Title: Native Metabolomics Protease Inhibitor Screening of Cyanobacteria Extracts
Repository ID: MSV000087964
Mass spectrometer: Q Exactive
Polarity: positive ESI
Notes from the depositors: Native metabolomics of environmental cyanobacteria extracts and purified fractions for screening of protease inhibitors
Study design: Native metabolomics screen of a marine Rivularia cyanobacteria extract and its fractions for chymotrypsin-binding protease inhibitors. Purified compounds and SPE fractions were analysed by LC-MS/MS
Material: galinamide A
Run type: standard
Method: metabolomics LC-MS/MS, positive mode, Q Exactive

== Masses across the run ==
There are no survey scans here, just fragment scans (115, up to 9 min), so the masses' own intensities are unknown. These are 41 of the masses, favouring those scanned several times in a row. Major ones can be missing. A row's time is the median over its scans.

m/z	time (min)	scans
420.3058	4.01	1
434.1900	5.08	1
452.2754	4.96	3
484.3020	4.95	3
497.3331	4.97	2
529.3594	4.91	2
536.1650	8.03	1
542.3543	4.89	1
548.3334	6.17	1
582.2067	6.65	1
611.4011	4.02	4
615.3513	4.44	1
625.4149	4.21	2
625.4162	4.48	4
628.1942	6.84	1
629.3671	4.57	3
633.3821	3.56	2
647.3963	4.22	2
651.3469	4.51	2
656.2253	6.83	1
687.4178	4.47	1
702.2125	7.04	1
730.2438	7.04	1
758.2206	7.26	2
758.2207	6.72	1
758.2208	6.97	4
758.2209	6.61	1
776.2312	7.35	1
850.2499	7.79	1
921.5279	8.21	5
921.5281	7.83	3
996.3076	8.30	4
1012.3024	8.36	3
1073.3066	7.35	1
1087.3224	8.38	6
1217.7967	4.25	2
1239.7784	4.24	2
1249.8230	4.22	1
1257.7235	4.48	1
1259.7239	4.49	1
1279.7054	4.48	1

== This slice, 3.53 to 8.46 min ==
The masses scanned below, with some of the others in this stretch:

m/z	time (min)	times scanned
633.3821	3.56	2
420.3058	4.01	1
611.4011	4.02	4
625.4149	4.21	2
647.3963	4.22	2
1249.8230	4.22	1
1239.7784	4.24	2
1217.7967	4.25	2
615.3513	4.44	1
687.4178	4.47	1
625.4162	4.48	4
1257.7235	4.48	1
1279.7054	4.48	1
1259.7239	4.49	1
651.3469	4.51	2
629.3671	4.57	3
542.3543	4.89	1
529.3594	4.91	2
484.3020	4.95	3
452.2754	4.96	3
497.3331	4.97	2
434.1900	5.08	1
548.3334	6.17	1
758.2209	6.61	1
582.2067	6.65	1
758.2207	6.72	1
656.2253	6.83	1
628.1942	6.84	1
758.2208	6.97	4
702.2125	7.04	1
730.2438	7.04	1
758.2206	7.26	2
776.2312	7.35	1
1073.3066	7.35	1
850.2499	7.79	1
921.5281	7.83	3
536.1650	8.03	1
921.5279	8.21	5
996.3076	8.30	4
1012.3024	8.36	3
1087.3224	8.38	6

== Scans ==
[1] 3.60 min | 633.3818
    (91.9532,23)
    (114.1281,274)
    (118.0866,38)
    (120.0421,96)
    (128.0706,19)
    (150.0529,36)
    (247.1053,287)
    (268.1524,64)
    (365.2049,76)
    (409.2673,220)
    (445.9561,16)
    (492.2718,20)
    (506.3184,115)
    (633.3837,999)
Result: Fragments with one fitting formula: 118.0866 C5H12NO2+, 114.1281 C7H16N+.

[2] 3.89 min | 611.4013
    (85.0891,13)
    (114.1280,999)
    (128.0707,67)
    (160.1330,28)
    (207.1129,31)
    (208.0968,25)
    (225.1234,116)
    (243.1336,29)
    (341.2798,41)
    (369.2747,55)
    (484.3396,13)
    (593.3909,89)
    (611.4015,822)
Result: Ranked ion formulas (unconfirmed): C31H55N4O8+ 0.40. Fragments with one fitting formula: 114.1280 C7H16N+.

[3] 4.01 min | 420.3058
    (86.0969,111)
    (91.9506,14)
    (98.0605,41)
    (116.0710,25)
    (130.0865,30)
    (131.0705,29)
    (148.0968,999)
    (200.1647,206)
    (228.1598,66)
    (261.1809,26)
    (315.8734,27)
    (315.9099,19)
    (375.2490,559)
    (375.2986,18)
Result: Ranked ion formulas (unconfirmed): C20H42N3O6+ 0.40. Precursor loses C2H7N to 375.2490. Fragments with one fitting formula: 148.0968 C6H14NO3+, 86.0969 C5H12N+.

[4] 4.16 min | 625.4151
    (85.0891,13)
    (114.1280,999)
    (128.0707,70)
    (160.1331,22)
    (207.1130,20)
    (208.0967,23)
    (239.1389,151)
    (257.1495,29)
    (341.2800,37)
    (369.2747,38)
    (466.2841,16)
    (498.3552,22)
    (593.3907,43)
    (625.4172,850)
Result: Ion C32H57N4O8+, likely [M+H]+ of C32H56N4O8; structure open. (p = 0.86)

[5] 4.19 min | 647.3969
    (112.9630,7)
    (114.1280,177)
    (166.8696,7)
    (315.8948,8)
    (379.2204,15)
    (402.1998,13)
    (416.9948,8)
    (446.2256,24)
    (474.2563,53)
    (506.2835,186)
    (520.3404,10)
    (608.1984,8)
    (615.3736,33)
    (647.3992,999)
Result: Elutes with scan 4, and the two masses fit one molecule, C32H56N4O8, as [M+H]+ there and [M+Na]+ here. That would make the ion C32H56N4NaO8+.

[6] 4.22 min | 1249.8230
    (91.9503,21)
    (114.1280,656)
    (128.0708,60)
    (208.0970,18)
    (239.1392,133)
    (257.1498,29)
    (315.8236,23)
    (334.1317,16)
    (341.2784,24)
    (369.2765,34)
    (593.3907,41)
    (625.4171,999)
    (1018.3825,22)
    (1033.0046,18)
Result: Elutes with scan 4, and together they fit one molecule, C32H56N4O8, as [M+H]+ there and [2M+H]+ here. That would make the ion C64H113N8O16+.

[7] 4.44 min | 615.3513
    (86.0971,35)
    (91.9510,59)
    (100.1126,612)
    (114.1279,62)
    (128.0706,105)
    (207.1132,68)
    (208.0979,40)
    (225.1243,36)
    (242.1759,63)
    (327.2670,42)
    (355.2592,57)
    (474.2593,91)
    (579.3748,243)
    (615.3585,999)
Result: Precursor loses HCl to 579.3748. Fragments with one fitting formula: 114.1279 C7H16N+, 100.1126 C6H14N+, 86.0971 C5H12N+.

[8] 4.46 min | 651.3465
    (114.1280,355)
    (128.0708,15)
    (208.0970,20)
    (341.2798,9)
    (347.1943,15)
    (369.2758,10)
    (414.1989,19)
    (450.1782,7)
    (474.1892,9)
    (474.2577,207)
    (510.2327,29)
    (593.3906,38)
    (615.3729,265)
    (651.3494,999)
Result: Precursor loses HCl to 615.3729. Fragments with one fitting formula: 114.1280 C7H16N+.

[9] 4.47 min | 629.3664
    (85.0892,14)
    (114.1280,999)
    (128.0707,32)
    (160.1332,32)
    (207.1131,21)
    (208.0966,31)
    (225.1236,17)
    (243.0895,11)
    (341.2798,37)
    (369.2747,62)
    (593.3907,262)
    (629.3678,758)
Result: Precursor loses HCl to 593.3907. Fragments with one fitting formula: 114.1280 C7H16N+.

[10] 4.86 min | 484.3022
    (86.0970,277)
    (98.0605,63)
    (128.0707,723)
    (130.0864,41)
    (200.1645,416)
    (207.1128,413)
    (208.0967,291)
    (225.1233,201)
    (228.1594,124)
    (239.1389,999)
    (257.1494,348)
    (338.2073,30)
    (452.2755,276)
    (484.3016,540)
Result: Ion C24H42N3O7+, likely [M+H]+ of C24H41N3O7; structure open. (p = 0.87) Likely class: Carboxylic acids and derivatives.

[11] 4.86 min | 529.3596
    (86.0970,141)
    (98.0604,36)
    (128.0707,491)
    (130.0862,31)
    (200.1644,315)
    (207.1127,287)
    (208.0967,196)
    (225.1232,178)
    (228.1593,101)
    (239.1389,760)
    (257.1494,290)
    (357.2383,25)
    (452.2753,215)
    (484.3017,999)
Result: Assigned ions: 484.3017 C24H42N3O7+, 239.1389 C12H19N2O3+, 200.1644 C11H22NO2+, 128.0707 C6H10NO2+. Best ion formula, uncertain: C26H49N4O7+. (p = 0.51)

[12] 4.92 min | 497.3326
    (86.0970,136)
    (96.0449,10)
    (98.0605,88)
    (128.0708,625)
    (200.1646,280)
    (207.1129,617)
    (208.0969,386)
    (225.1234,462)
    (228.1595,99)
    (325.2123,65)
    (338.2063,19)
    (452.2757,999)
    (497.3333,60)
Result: Ranked ion formulas (unconfirmed): C25H45N4O6+ 0.10. Precursor loses C2H7N to 452.2757. Fragments with one fitting formula: 98.0605 C5H8NO+, 86.0970 C5H12N+.

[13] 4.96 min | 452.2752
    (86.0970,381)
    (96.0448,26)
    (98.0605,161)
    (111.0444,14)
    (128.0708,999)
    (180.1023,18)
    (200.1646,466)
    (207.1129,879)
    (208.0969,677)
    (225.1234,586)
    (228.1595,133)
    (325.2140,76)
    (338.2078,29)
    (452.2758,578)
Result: Ranked ion formulas (unconfirmed): C23H38N3O6+ 0.30. Fragments with one fitting formula: 98.0605 C5H8NO+, 86.0970 C5H12N+.

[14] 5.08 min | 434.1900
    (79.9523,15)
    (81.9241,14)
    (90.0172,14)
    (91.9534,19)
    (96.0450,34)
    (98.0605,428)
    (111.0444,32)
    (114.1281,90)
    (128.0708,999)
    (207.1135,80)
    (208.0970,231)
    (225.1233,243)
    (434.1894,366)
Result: Fragments with one fitting formula: 114.1281 C7H16N+, 98.0605 C5H8NO+.

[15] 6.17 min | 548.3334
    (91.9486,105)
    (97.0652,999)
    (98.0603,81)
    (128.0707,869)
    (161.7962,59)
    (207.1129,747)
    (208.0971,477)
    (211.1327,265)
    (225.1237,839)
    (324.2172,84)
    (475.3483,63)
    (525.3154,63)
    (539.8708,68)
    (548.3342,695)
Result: Ranked ion formulas (unconfirmed): C29H46N3O7+ 0.28. Fragments with one fitting formula: 98.0603 C5H8NO+, 97.0652 C6H9O+.

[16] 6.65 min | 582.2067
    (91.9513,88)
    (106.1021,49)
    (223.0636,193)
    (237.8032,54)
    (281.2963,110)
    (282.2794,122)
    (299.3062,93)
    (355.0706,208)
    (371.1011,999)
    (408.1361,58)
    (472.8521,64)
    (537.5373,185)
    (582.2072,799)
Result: Reads as siloxane background ion. A better scan would help confirm this. (p = 0.93)

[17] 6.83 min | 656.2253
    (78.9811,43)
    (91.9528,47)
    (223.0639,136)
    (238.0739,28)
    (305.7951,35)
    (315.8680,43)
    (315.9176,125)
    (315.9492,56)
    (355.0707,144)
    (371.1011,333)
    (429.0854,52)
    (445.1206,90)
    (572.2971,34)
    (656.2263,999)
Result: Reads as siloxane background ion. A better scan would help confirm this. (p = 0.89)

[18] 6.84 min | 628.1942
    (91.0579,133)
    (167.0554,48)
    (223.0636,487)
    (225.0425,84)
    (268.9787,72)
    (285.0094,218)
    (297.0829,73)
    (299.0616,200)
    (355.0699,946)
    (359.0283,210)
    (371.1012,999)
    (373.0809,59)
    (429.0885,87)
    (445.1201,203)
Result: Reads as siloxane background ion. (p = 0.95)

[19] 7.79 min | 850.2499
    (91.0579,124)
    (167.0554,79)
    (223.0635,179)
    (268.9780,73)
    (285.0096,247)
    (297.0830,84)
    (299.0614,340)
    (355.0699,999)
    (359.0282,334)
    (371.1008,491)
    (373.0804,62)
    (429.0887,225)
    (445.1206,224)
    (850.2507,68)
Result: Reads as siloxane background ion. (p = 0.95)

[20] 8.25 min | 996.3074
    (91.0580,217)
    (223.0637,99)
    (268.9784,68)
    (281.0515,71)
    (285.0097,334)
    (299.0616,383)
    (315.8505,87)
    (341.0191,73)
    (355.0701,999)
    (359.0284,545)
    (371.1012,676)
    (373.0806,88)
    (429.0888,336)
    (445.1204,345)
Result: Reads as siloxane background ion. (p = 0.95)

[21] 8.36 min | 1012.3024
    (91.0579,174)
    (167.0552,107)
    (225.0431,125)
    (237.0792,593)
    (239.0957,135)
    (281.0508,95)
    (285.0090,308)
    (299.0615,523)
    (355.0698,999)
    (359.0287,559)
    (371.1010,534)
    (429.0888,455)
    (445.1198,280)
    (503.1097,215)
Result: Reads as siloxane background ion. (p = 0.95)

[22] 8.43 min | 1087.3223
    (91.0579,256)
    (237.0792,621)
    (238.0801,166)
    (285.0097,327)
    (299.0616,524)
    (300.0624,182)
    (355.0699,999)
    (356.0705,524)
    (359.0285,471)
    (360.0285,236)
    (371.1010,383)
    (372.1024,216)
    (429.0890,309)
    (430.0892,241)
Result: Reads as siloxane background ion. (p = 0.95)

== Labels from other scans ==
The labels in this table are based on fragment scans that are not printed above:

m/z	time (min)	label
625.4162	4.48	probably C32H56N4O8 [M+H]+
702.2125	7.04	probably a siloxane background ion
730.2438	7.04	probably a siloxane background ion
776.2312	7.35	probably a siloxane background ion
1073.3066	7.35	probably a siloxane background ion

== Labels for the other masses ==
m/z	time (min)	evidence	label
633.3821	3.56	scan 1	unassigned
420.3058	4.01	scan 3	unassigned
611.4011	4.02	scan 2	unassigned
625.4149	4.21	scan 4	probably C32H56N4O8 [M+H]+
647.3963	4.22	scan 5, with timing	probably [M+Na]+ of the molecule that gives 625.4149 (C32H56N4O8)
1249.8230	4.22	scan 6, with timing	probably [2M+H]+ of the molecule that gives 625.4149 (C32H56N4O8)
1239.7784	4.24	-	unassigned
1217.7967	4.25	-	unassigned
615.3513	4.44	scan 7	unassigned
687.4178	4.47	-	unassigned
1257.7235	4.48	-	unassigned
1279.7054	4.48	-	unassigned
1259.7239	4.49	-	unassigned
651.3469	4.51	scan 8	unassigned
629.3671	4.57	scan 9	unassigned
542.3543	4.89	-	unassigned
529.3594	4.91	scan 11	tentatively C26H49N4O7+
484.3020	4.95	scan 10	probably C24H41N3O7 [M+H]+
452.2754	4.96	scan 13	unassigned
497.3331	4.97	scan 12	unassigned
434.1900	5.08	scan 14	unassigned
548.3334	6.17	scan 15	unassigned
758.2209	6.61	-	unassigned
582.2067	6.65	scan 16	probably a siloxane background ion
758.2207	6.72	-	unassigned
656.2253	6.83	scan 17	probably a siloxane background ion
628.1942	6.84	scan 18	probably a siloxane background ion
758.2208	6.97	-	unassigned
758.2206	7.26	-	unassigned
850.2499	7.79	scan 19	probably a siloxane background ion
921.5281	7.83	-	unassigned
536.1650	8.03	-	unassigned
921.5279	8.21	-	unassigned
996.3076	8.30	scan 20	probably a siloxane background ion
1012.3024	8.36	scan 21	probably a siloxane background ion
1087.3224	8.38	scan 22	probably a siloxane background ion

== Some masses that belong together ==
- At 4.21 min, 3 masses probably come from one molecule, C32H56N4O8: 625.4149 [M+H]+, 647.3963 [M+Na]+ and 1249.8230 [2M+H]+.